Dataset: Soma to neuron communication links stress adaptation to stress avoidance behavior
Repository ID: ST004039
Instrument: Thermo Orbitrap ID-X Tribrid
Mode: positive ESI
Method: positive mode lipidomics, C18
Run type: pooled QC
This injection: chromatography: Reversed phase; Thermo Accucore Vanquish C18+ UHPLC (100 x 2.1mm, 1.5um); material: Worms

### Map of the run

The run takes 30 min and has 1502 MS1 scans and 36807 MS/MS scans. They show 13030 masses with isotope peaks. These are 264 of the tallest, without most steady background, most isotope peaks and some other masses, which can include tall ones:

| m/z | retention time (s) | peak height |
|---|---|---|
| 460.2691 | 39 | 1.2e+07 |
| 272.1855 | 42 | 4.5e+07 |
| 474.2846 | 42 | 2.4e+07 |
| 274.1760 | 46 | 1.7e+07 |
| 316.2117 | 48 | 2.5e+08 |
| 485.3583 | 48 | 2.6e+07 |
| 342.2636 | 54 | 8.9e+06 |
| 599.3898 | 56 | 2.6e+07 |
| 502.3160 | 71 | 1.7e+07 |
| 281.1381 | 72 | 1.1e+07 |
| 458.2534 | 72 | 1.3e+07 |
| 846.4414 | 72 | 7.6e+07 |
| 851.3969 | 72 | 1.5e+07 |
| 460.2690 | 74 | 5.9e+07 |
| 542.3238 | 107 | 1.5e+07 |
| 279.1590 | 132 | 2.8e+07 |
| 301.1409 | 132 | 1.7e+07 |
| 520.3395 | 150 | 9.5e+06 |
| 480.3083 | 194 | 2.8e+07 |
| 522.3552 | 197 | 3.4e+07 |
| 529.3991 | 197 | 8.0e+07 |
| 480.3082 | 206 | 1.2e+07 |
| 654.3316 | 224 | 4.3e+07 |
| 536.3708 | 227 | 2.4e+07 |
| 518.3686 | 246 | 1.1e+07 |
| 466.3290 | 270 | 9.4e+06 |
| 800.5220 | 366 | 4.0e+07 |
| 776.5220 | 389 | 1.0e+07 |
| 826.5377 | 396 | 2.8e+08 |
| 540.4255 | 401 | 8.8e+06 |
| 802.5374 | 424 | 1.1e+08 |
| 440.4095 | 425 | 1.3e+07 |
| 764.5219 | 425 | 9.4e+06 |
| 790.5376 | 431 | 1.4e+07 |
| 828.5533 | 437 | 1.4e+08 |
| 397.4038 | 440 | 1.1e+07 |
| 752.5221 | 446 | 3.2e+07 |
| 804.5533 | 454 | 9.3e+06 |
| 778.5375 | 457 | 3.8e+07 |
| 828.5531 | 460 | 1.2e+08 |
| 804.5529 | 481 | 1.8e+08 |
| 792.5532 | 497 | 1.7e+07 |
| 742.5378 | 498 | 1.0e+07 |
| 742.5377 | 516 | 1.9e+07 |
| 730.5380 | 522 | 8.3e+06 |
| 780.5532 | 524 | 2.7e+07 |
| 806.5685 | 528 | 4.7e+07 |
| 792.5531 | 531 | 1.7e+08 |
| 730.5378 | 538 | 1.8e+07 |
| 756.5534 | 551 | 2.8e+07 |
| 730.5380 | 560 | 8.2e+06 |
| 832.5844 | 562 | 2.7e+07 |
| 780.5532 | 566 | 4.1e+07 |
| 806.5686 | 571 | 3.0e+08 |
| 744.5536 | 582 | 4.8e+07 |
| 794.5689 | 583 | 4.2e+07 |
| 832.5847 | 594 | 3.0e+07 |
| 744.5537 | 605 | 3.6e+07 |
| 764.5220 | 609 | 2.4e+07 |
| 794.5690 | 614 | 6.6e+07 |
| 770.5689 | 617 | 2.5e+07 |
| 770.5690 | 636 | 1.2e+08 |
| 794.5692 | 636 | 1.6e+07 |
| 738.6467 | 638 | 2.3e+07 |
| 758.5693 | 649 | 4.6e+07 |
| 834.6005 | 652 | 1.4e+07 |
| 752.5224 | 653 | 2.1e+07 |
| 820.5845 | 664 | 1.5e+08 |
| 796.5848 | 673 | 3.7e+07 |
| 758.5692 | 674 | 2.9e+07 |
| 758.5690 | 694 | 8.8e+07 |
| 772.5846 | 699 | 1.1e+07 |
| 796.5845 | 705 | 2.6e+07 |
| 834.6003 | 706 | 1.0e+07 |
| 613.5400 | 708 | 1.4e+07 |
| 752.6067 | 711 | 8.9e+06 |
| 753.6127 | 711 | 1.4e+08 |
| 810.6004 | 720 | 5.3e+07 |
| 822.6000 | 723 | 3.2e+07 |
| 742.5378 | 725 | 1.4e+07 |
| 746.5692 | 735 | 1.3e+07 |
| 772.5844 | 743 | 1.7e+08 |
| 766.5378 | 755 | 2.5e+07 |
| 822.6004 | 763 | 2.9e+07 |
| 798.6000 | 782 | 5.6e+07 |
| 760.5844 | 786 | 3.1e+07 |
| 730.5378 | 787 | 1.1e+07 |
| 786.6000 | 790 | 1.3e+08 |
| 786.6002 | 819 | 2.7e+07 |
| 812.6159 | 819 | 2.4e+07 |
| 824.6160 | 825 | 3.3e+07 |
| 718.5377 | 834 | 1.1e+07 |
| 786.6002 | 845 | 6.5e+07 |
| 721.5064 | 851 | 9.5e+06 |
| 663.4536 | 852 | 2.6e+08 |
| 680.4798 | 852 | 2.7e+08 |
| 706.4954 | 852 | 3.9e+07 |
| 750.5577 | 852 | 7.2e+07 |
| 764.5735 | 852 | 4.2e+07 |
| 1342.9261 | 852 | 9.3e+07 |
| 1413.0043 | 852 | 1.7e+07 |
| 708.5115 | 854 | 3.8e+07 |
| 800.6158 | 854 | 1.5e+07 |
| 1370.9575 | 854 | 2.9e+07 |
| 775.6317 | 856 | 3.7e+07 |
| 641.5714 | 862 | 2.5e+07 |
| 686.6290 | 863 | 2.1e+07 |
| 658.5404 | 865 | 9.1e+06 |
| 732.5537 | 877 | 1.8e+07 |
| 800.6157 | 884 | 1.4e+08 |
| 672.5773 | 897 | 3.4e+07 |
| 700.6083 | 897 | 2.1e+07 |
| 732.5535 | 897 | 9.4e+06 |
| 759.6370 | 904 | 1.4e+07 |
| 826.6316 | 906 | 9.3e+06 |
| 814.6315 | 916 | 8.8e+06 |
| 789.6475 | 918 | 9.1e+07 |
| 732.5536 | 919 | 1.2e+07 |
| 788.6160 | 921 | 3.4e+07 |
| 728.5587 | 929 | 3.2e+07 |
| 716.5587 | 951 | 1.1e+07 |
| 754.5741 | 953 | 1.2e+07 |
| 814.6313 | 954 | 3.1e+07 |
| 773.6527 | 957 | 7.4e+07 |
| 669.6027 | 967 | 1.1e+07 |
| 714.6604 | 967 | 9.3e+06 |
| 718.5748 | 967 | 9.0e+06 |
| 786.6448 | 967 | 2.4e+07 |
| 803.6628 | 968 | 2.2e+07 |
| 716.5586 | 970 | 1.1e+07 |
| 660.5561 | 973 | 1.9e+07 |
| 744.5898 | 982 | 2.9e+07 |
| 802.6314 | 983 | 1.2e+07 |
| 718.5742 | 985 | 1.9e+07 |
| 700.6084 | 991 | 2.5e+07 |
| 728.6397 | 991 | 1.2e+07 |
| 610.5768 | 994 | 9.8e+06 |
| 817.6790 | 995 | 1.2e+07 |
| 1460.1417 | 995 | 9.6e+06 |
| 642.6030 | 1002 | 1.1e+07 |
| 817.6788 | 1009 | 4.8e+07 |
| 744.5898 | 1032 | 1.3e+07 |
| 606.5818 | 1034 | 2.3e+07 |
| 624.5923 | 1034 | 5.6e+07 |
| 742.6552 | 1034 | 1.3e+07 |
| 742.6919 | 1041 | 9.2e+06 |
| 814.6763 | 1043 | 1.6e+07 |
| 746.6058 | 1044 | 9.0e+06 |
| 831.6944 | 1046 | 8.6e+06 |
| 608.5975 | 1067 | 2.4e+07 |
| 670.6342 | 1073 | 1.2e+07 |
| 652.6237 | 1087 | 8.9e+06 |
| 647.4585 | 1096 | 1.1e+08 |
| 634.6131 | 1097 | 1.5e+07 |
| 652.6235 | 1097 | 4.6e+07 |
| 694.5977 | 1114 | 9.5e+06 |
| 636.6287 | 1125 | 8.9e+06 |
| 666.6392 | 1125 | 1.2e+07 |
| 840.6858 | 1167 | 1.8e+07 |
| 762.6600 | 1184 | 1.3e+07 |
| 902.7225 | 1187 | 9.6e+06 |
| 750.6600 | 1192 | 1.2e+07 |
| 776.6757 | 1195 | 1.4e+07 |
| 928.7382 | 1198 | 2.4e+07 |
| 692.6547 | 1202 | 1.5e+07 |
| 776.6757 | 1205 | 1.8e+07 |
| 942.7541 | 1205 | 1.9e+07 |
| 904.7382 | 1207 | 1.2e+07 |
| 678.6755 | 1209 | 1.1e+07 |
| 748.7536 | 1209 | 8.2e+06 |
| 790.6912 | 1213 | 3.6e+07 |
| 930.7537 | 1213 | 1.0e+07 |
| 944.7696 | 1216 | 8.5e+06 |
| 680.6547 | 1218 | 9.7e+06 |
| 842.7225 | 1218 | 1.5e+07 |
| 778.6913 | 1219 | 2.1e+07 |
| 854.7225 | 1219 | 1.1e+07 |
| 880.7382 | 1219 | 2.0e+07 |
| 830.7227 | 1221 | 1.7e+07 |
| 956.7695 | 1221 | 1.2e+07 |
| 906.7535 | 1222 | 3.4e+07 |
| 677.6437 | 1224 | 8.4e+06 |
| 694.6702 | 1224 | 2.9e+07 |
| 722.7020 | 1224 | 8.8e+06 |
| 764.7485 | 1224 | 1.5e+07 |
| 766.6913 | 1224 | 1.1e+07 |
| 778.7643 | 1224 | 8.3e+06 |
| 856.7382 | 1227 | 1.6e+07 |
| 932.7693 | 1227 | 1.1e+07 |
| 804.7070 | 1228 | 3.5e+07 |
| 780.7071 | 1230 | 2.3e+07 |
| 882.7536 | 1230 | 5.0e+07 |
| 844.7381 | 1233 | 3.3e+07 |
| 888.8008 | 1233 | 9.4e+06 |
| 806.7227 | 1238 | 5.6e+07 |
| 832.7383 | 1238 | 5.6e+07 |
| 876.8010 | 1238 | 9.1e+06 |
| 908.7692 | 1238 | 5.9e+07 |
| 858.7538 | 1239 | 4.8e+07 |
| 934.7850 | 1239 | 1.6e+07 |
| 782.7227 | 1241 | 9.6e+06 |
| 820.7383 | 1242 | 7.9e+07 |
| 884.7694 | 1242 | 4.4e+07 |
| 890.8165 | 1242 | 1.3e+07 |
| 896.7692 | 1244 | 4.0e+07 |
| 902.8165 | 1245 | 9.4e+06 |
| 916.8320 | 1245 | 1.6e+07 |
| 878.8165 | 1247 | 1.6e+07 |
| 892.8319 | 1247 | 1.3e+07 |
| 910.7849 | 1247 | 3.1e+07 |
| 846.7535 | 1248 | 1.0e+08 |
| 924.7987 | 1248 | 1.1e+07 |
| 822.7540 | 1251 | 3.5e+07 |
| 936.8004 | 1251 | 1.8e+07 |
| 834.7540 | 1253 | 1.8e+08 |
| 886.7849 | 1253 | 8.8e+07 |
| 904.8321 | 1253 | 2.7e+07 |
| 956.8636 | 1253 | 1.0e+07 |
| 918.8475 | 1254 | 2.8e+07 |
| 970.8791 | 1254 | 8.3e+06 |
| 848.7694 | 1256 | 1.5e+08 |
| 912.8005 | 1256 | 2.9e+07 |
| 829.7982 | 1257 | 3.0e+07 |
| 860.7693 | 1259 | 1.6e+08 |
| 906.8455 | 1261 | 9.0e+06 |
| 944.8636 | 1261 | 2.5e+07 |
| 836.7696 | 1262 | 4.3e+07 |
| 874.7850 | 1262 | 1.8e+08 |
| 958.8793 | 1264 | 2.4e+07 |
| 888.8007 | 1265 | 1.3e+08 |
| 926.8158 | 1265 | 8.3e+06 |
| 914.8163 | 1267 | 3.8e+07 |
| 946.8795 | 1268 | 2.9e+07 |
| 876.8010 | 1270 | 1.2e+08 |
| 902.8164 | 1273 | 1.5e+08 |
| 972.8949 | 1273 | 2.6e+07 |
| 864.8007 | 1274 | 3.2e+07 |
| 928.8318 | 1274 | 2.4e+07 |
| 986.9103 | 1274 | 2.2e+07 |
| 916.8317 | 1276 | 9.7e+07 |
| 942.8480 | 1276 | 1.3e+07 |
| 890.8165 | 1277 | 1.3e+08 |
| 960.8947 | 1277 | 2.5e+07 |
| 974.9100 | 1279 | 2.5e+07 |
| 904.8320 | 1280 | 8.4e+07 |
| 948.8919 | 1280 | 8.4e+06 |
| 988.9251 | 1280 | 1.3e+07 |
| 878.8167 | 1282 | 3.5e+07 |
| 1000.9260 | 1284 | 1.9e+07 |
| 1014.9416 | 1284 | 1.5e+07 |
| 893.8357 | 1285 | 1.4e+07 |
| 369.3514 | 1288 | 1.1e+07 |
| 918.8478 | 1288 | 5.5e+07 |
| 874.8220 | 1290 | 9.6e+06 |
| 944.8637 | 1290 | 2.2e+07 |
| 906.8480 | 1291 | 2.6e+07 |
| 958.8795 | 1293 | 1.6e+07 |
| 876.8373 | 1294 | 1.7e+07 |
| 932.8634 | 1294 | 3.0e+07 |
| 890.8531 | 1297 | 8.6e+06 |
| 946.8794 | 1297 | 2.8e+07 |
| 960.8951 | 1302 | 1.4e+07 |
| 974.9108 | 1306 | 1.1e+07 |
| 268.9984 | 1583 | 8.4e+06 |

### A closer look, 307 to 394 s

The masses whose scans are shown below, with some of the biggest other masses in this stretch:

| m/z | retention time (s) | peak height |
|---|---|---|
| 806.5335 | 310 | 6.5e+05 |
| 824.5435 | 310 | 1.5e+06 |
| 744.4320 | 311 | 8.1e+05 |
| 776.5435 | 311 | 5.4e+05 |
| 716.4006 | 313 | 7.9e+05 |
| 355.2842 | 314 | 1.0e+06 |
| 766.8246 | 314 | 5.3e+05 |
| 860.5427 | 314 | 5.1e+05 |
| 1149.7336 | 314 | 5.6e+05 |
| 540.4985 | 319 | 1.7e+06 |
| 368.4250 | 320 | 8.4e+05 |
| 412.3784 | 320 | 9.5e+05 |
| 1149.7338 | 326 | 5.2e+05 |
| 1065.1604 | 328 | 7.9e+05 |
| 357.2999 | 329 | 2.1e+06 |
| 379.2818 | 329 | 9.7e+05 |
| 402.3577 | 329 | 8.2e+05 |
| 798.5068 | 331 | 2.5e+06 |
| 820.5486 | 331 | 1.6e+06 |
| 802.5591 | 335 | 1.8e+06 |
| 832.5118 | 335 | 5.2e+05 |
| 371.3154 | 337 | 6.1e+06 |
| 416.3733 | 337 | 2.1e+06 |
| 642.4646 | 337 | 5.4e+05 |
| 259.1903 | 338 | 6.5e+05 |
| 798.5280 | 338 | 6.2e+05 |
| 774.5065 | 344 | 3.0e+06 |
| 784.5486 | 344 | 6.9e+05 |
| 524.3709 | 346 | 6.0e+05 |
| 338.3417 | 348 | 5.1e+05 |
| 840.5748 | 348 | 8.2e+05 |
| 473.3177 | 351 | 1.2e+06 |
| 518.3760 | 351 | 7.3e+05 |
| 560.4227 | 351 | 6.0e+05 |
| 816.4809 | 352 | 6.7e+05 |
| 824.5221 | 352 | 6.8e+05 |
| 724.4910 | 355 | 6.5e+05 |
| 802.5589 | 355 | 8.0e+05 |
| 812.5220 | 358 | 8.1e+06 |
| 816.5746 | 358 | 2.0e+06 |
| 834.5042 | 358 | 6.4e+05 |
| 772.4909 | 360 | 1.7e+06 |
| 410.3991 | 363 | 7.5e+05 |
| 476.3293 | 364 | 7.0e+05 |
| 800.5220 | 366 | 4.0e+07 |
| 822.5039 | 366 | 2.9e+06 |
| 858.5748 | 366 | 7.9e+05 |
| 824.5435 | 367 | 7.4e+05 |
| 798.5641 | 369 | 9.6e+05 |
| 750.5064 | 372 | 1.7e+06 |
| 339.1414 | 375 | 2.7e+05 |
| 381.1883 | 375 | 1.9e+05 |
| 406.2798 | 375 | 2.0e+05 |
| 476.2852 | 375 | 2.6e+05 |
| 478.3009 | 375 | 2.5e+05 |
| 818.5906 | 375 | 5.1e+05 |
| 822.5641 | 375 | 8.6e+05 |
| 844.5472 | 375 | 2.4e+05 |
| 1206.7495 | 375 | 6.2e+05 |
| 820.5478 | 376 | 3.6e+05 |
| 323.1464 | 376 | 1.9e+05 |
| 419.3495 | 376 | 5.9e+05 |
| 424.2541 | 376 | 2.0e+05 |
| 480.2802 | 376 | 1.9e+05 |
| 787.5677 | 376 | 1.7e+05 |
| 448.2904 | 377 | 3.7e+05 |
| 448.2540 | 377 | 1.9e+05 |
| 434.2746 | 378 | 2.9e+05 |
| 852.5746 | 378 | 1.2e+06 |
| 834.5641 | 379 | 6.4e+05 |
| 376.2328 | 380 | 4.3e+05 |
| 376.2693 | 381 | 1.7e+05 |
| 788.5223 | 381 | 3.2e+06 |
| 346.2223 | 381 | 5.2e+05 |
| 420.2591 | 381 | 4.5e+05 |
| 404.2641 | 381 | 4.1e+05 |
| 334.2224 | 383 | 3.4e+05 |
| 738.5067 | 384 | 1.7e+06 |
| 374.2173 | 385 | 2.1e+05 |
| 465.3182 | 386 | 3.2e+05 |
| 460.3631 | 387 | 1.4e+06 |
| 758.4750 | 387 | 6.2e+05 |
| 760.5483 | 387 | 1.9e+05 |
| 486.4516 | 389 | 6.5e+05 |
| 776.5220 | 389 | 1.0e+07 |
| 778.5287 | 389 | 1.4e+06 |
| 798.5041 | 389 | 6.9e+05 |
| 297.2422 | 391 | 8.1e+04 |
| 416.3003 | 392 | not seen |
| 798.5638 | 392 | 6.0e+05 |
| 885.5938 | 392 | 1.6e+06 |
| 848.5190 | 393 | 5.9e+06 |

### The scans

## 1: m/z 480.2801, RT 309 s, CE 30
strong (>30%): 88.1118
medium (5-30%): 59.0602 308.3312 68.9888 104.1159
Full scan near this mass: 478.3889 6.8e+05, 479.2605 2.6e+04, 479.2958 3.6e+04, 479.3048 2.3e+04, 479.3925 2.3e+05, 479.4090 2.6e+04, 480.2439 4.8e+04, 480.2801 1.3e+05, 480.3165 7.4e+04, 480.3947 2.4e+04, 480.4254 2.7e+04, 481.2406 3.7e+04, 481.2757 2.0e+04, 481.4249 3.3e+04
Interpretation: By mass alone: 88.1118 C5H14N+, 59.0602 C2H7N2+. Formula: undetermined. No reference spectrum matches. The spectrum may be mixed.

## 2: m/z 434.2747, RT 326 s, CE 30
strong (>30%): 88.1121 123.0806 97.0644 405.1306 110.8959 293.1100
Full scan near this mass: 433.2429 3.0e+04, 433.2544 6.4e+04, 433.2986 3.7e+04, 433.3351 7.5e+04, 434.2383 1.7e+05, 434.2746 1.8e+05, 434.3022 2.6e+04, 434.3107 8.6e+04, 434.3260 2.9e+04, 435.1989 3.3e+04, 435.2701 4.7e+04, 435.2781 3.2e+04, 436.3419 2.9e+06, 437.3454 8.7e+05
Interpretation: Best ion formula, uncertain: C21H40NO8+. This scan alone may not settle the call. (p = 0.83) The spectrum may be mixed.
Peaks: 123.0806: C8H11O+ | 97.0644: C6H9O+ | 88.1121: C5H14N+

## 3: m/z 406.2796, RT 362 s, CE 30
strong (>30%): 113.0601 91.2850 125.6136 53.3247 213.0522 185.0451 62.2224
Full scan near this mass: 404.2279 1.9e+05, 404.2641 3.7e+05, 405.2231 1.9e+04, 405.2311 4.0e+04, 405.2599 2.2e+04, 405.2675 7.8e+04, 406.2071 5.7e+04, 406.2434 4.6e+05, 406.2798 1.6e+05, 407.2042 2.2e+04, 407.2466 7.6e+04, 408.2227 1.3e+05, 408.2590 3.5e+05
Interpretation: Best ion formula, uncertain: C20H40NO7+. This scan alone may not settle the call. Some main peaks are unassigned, so the spectrum may be mixed. The spectrum may be mixed.

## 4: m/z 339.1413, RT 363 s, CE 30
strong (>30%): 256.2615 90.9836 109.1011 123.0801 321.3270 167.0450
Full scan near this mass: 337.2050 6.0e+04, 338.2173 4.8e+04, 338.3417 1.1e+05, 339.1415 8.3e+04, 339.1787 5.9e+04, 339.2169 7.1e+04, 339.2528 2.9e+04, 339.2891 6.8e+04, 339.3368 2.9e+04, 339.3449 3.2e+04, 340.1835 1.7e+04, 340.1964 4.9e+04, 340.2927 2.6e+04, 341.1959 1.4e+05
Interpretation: Composition C15H24NaO7+; not identified further. Another ion of the same compound would help confirm this. The spectrum may be mixed.

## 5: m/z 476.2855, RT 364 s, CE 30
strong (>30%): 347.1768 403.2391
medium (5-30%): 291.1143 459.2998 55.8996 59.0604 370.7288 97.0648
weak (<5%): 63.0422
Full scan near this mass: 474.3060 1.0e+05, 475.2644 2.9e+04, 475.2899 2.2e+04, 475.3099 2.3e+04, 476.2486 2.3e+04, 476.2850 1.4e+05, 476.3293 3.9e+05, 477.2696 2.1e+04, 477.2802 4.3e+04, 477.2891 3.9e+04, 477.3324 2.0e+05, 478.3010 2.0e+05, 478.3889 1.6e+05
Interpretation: By mass alone: 97.0648 C6H9O+, 59.0604 C2H7N2+. Formula: undetermined. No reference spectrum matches. The spectrum may be mixed.

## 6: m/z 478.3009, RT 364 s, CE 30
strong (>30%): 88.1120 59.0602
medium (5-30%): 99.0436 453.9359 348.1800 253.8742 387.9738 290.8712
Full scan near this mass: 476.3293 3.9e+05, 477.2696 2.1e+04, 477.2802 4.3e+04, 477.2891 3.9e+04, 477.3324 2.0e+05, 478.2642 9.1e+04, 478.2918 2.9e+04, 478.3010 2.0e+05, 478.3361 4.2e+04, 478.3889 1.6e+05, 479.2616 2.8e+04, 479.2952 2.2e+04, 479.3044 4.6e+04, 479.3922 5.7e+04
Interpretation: By mass alone: 99.0436 C5H7O2+, 88.1120 C5H14N+, 59.0602 C2H7N2+. Formula: undetermined. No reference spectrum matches. The spectrum may be mixed.

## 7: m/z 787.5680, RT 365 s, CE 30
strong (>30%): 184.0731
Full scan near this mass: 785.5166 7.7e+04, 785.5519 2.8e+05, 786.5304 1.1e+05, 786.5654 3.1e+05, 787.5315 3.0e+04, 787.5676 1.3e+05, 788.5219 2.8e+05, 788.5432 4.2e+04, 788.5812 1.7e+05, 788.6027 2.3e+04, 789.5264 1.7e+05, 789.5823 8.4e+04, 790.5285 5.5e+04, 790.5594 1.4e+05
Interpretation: Best ion formula, uncertain: C43H81NO9P+.

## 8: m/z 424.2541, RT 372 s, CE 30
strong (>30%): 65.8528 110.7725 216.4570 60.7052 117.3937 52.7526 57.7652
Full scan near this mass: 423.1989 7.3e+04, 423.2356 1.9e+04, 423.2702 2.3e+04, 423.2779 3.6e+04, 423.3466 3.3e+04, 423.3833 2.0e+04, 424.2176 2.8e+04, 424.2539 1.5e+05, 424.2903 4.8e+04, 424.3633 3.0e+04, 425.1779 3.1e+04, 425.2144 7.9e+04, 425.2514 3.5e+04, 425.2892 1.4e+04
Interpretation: Best ion formula, uncertain: C19H38NO9+. Another ion of the same compound would help confirm this. Some main peaks are unassigned, so the spectrum may be mixed.

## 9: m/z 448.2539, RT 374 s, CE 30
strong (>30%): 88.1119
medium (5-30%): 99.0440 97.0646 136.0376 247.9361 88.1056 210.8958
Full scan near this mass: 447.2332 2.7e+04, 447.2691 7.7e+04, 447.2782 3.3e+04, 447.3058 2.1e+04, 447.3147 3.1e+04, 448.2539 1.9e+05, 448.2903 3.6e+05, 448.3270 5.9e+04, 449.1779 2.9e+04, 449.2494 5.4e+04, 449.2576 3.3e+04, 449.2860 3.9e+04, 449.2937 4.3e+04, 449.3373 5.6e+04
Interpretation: By mass alone: 99.0440 C5H7O2+, 97.0646 C6H9O+, 88.1119 C5H14N+. Formula: undetermined. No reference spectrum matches. The spectrum may be mixed.

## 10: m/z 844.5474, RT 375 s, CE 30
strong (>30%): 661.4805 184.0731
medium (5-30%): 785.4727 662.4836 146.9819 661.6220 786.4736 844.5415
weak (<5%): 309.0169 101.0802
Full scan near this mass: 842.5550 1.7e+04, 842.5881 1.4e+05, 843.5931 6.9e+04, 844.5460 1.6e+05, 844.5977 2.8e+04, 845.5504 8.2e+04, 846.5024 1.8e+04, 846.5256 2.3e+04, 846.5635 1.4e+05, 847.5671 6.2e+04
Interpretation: Neutral losses: C3H9N to 785.4727. Formula: undetermined. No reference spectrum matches. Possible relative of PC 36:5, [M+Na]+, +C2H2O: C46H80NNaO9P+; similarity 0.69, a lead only.

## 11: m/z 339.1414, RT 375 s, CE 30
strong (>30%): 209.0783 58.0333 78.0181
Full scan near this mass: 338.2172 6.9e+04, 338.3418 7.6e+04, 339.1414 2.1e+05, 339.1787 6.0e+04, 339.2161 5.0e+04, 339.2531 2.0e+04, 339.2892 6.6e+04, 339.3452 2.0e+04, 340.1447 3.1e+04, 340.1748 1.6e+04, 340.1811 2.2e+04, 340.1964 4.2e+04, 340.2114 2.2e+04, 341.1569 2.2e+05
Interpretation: Best ion formula, uncertain: C15H24NaO7+. Another ion of the same compound would help confirm this. The spectrum may be mixed.

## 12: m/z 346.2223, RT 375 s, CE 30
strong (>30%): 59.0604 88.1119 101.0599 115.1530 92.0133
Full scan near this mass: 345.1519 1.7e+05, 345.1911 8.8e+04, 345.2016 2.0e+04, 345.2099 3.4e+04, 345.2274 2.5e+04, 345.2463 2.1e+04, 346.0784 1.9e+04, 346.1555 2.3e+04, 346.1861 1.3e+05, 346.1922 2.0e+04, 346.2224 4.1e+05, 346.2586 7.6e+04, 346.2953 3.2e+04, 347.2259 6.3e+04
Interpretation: Best ion formula, uncertain: C17H32NO6+. This scan alone may not settle the call. (p = 0.88).
Peaks: 101.0599: C5H9O2+ | 88.1119: C5H14N+

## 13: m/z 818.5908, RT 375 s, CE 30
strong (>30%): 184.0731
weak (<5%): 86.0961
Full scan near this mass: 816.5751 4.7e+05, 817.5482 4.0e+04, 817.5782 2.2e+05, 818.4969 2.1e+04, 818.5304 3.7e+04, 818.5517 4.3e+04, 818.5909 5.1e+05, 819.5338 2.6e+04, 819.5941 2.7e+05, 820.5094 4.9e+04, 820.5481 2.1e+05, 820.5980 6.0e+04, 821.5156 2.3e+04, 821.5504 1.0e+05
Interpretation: Likely the lipid PC 36:2;O2 (C44H84NO10P, [M+H]+). (p = 0.82).
Peaks: 184.0731: C5H15NO4P+

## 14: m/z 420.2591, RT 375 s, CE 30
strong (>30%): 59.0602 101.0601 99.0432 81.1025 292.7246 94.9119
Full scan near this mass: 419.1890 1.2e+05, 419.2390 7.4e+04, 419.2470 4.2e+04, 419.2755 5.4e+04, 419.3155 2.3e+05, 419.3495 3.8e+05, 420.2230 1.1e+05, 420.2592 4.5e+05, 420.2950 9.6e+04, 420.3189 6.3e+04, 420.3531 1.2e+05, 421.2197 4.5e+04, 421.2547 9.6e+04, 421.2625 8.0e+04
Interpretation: Best ion formula, uncertain: C20H38NO8+. This scan alone may not settle the call. The spectrum may be mixed.

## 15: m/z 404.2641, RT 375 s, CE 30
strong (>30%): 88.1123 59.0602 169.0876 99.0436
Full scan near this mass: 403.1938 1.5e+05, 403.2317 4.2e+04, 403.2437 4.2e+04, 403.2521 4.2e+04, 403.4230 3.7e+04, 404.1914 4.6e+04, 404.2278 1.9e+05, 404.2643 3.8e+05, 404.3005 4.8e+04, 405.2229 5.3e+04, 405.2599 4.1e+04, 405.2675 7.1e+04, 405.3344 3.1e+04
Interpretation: Best ion formula, uncertain: C20H38NO7+. This scan alone may not settle the call. (p = 0.87).
Peaks: 169.0876: C12H11N+• | 99.0436: C5H7O2+ | 88.1123: C5H14N+

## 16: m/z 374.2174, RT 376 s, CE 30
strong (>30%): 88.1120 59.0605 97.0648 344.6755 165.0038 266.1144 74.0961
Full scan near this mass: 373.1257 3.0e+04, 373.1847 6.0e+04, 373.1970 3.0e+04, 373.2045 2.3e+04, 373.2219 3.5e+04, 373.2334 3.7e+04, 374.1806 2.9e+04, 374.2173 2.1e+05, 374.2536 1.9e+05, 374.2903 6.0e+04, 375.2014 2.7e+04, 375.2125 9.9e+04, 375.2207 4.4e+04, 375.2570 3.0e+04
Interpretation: Best ion formula, uncertain: C18H32NO7+. This scan alone may not settle the call. The spectrum may be mixed.

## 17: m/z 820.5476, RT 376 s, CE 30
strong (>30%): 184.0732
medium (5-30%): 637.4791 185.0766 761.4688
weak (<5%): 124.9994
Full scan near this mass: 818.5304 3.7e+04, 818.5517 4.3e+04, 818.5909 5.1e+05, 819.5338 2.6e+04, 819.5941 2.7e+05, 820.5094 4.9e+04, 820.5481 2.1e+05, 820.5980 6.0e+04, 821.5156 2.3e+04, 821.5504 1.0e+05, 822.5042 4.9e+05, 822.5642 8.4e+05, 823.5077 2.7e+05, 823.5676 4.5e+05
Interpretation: Likely the lipid PC 38:7;O (C46H78NO9P, [M+H]+). (p = 0.87).
Peaks: 637.4791: C34H70O8P+ (loss of C12H9NO) | 184.0732: C5H15NO4P+

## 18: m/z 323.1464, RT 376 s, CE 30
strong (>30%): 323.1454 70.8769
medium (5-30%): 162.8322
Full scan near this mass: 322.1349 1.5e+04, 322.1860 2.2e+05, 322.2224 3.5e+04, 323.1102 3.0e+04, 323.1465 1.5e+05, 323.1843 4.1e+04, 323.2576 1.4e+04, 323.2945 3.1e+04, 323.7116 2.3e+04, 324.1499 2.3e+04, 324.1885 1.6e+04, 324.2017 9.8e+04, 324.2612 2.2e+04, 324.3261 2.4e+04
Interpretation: Best ion formula, uncertain: C15H24NaO6+. Another ion of the same compound would help confirm this.

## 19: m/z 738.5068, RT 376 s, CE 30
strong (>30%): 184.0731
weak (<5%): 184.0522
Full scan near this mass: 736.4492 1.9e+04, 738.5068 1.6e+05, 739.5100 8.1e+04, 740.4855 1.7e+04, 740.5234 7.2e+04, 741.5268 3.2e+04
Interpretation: Best ion formula, uncertain: C41H73NO8P+. (p = 0.73). Class: Glycerophospholipids.
Peaks: 184.0731: C5H15NO4P+

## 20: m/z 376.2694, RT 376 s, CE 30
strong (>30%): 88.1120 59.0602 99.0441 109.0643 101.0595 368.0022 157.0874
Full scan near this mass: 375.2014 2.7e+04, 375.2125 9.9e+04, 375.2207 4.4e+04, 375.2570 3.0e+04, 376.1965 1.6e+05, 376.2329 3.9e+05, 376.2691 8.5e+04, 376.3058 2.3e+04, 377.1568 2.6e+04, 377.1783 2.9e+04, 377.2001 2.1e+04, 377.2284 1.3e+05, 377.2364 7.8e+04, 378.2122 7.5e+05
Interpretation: Composition C19H38NO6+; not identified further. This scan alone may not settle the call. (p = 0.92) The spectrum may be mixed.
Peaks: 157.0874: C11H11N+• | 109.0643: C7H9O+ | 101.0595: C5H9O2+ | 99.0441: C5H7O2+ | 88.1120: C5H14N+

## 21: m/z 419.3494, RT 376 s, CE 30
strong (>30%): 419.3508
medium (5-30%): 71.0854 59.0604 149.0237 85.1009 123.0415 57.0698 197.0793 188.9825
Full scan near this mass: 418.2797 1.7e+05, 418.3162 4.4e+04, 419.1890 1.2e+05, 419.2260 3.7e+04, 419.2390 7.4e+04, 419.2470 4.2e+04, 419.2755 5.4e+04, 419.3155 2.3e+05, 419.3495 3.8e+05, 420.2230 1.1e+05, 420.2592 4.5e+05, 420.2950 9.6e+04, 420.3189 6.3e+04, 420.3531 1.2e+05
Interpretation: By mass alone: 85.1009 C6H13+, 71.0854 C5H11+, 59.0604 C2H7N2+, 57.0698 C4H9+. Formula: undetermined. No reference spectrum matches. The spectrum may be mixed.

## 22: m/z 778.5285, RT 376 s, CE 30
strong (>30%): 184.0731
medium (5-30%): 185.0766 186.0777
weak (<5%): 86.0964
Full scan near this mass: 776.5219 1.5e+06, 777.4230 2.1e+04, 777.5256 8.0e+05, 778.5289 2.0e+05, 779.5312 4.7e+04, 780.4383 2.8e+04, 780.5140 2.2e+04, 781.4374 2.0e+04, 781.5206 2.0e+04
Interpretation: Likely the lipid PC 36:7 (C44H74NO8P, [M+H]+). The selected precursor is its M+2 isotope peak. (p = 0.83)

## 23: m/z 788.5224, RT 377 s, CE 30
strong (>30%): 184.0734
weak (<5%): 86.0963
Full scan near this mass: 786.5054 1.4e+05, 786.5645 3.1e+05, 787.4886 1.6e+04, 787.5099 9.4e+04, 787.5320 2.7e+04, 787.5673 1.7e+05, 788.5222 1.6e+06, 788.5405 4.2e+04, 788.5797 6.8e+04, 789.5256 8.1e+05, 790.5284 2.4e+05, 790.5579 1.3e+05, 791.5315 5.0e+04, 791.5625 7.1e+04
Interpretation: Best ion formula, uncertain: C45H75NO8P+.
Peaks: 184.0734: C5H15NO4P+

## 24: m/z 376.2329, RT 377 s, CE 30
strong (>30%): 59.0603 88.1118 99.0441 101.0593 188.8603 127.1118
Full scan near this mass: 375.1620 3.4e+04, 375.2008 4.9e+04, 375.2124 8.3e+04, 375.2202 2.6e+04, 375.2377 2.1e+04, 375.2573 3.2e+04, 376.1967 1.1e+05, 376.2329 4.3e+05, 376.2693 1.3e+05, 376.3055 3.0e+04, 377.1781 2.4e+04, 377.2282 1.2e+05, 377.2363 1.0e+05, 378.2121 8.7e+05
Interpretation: Best ion formula, uncertain: C18H34NO7+. This scan alone may not settle the call. (p = 0.88).
Peaks: 127.1118: C8H15O+ | 101.0593: C5H9O2+ | 99.0441: C5H7O2+ | 88.1118: C5H14N+

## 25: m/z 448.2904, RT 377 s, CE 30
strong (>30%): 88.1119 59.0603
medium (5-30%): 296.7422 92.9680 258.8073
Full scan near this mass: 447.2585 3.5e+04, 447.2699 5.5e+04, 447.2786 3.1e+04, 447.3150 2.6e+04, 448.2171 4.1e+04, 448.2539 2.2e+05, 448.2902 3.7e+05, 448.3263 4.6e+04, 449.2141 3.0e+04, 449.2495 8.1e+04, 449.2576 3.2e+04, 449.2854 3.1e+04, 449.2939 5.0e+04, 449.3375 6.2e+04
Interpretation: By mass alone: 88.1119 C5H14N+, 59.0603 C2H7N2+. Formula: undetermined. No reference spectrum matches.

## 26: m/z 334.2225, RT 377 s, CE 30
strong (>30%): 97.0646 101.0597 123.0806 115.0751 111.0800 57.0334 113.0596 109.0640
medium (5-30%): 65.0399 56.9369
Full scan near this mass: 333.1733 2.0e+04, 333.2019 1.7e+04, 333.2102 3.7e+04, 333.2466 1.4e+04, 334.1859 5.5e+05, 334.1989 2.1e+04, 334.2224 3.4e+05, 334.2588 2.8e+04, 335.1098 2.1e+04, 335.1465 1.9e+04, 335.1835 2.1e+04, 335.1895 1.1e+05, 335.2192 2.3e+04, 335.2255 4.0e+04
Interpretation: Likely formula C16H28O6 ([M+NH4]+, ion C16H32NO6+). (p = 0.73) The spectrum may be mixed.
Peaks: 123.0806: C8H11O+ | 115.0751: C6H11O2+ | 113.0596: C6H9O2+ | 111.0800: C7H11O+ | 109.0640: C7H9O+ | 101.0597: C5H9O2+ | 97.0646: C6H9O+ | 57.0334: C3H5O+

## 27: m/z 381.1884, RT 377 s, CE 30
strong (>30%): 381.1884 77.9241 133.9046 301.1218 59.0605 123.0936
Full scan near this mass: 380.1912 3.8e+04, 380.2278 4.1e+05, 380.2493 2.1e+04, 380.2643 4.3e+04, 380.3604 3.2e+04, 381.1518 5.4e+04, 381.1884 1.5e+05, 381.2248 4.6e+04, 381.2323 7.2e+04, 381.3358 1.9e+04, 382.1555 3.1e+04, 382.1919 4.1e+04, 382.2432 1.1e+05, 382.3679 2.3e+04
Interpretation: Best ion formula, uncertain: C18H30NaO7+. Another ion of the same compound would help confirm this. Some main peaks are unassigned, so the spectrum may be mixed. The spectrum may be mixed.

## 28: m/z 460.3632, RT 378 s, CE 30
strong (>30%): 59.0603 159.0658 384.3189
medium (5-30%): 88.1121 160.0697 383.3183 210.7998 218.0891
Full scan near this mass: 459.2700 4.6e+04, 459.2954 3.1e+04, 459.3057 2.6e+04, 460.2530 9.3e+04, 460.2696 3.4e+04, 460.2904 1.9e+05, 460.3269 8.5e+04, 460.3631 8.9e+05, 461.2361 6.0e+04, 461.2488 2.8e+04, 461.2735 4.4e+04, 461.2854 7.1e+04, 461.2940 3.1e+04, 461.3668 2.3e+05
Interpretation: Composition C25H50NO6+; not identified further. This scan alone may not settle the call. Some main peaks are unassigned, so the spectrum may be mixed.

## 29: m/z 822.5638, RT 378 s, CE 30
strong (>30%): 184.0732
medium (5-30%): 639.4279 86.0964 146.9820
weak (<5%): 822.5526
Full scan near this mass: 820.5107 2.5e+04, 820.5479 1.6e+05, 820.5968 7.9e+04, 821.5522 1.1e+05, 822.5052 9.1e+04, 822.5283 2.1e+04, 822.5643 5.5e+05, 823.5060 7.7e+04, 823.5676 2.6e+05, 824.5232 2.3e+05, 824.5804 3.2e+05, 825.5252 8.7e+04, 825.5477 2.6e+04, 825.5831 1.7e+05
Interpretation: Likely the lipid PC 38:6;O (C46H80NO9P, [M+H]+). (p = 0.89).
Peaks: 184.0732: C5H15NO4P+ | 86.0964: C5H12N+

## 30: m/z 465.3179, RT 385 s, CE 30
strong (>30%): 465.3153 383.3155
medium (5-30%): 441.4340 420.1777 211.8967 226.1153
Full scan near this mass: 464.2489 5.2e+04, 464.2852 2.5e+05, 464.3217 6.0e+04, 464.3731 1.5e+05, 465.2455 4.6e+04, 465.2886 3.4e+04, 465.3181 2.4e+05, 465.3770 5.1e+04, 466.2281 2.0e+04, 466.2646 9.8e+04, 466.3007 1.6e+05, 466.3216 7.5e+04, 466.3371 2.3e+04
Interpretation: Best ion formula, uncertain: C25H46NaO6+. This scan alone may not settle the call.

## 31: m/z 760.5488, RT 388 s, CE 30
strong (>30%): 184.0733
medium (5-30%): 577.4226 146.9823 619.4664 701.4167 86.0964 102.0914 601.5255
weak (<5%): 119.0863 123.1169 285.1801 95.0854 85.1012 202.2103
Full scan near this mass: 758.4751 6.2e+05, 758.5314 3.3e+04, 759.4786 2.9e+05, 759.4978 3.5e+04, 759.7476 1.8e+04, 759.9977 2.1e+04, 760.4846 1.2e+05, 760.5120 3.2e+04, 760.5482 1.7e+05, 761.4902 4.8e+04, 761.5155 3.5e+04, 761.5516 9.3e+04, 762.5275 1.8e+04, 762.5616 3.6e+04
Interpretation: Best ion formula, uncertain: C41H79NO9P+. (p = 0.71) The spectrum may be mixed.
Peaks: 577.4226: C31H62O7P+ (loss of C10H17NO2) | 184.0733: C5H15NO4P+ | 119.0863: C9H11+ | 102.0914: C5H12NO+ | 86.0964: C5H12N+

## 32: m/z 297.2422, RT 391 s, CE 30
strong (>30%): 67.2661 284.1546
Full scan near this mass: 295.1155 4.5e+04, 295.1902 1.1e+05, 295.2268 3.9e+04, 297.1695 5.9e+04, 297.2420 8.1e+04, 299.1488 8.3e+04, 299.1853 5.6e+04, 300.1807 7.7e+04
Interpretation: Best ion formula, uncertain: C18H33O3+. This scan alone may not settle the call. Some main peaks are unassigned, so the spectrum may be mixed.

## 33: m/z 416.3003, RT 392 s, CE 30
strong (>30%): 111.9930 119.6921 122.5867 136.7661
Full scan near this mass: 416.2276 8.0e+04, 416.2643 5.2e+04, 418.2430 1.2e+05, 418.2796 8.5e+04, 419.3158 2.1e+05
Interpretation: Best ion formula, uncertain: C22H42NO6+. This scan alone may not settle the call. Some main peaks are unassigned, so the spectrum may be mixed.

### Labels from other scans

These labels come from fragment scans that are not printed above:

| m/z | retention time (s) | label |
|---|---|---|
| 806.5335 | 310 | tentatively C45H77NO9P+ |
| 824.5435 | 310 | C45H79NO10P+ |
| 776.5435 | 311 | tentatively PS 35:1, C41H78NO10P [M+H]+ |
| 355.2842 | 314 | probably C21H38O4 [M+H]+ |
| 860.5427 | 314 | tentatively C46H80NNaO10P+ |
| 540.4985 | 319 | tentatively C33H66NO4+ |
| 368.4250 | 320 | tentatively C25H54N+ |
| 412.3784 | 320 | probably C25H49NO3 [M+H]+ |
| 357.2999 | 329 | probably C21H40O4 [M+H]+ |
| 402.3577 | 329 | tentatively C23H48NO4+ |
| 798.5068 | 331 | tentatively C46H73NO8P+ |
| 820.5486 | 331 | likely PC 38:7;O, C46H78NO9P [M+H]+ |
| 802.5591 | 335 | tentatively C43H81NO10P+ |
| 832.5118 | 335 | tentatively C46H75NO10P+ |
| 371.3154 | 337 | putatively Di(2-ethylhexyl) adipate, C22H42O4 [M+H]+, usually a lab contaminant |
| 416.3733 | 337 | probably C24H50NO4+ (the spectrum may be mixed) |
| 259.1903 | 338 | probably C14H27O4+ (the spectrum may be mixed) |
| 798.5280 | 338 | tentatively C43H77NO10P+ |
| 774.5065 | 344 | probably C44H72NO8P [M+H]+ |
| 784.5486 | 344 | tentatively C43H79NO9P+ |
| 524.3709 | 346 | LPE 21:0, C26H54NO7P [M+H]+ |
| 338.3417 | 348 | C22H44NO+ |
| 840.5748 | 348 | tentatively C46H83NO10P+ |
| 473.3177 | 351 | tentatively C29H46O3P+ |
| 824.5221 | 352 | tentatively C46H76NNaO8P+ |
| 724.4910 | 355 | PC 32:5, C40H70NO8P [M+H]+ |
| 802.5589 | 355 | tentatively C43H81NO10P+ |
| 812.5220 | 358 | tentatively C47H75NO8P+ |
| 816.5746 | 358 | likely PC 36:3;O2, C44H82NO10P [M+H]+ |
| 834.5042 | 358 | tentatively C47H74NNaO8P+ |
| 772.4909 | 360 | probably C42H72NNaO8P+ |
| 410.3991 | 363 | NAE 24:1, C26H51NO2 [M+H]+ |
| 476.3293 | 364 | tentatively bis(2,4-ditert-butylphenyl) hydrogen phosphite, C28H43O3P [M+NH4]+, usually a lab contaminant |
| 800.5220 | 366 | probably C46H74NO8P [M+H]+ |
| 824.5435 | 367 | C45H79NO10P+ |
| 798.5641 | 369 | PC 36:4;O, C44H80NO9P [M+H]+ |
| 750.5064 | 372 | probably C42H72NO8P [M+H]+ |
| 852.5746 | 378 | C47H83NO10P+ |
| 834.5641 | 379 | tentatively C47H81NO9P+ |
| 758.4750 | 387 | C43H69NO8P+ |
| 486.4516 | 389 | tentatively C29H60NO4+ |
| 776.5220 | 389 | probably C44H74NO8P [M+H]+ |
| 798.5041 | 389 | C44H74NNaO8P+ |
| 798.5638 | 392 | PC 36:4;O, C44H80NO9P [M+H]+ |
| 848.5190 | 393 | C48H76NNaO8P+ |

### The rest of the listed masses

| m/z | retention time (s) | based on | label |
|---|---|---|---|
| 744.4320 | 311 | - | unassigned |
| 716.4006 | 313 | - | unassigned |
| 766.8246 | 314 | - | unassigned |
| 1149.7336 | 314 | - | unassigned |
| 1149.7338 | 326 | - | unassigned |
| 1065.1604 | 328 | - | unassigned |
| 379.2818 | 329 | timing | probably [M+Na]+ of the molecule that gives 357.2999 (C21H40O4) |
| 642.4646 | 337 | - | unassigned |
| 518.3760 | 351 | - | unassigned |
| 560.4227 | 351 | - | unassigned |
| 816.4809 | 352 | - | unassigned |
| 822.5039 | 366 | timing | probably [M+Na]+ of the molecule that gives 800.5220 (C46H74NO8P) |
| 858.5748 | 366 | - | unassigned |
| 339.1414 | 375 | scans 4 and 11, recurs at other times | probably C15H24NaO7+ (the spectrum may be mixed) (perhaps background, or a peak's tail) |
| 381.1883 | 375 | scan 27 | tentatively C18H30NaO7+ (the spectrum may be mixed) |
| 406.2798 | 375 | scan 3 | tentatively C20H40NO7+ (the spectrum may be mixed) |
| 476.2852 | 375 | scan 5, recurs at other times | unassigned (perhaps background, or a peak's tail) |
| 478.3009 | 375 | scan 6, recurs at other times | unassigned (perhaps background, or a peak's tail) |
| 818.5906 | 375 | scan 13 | likely PC 36:2;O2, C44H84NO10P [M+H]+ |
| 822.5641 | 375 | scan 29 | likely PC 38:6;O, C46H80NO9P [M+H]+ |
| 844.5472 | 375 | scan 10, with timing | probably [M+Na]+ of the molecule that gives 822.5641 (likely PC 38:6;O) |
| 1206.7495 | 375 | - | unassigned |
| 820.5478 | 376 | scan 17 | likely PC 38:7;O, C46H78NO9P [M+H]+ |
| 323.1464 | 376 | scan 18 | tentatively C15H24NaO6+ |
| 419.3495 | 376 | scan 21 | unassigned |
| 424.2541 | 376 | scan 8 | tentatively C19H38NO9+ (the spectrum may be mixed) |
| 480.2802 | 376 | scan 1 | unassigned |
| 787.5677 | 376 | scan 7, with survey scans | probably an isotope peak of 786.5645 |
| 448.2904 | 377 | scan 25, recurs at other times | unassigned (perhaps background, or a peak's tail) |
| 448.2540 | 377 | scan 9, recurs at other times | unassigned (perhaps background, or a peak's tail) |
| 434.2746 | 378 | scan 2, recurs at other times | tentatively C21H40NO8+ (the spectrum may be mixed) (perhaps background, or a peak's tail) |
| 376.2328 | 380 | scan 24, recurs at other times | tentatively C18H34NO7+ (perhaps background, or a peak's tail) |
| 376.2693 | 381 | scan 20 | probably C19H38NO6+ (the spectrum may be mixed) |
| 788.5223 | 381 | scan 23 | tentatively C45H75NO8P+ |
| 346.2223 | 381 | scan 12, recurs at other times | tentatively C17H32NO6+ (perhaps background, or a peak's tail) |
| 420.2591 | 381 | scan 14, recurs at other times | tentatively C20H38NO8+ (the spectrum may be mixed) (perhaps background, or a peak's tail) |
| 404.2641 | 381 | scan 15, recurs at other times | tentatively C20H38NO7+ (perhaps background, or a peak's tail) |
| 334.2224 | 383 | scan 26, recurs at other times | probably C16H28O6 [M+NH4]+ (the spectrum may be mixed) (perhaps background, or a peak's tail) |
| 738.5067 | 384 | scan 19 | tentatively C41H73NO8P+ |
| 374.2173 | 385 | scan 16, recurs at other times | tentatively C18H32NO7+ (the spectrum may be mixed) (perhaps background, or a peak's tail) |
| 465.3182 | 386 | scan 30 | tentatively C25H46NaO6+ |
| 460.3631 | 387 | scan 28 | probably C25H50NO6+ (the spectrum may be mixed) |
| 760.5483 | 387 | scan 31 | tentatively C41H79NO9P+ (the spectrum may be mixed) |
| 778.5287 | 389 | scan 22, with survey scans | probably an isotope peak of 776.5220 |
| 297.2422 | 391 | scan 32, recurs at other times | tentatively C18H33O3+ (the spectrum may be mixed) (perhaps background, or a peak's tail) |
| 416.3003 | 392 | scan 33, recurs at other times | tentatively C22H42NO6+ (the spectrum may be mixed) (not in the survey scan, so doubtful) (perhaps background, or a peak's tail) |
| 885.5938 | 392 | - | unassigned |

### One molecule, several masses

- At 329 s, 2 masses probably come from one molecule, C21H40O4: 357.2999 [M+H]+ and 379.2818 [M+Na]+.
- At 366 s, 2 masses probably come from one molecule, C46H74NO8P: 800.5220 [M+H]+ and 822.5039 [M+Na]+.
- At 375 s, 2 masses probably come from one molecule, likely PC 38:6;O (C46H80NO9P): 822.5641 [M+H]+ and 844.5472 [M+Na]+.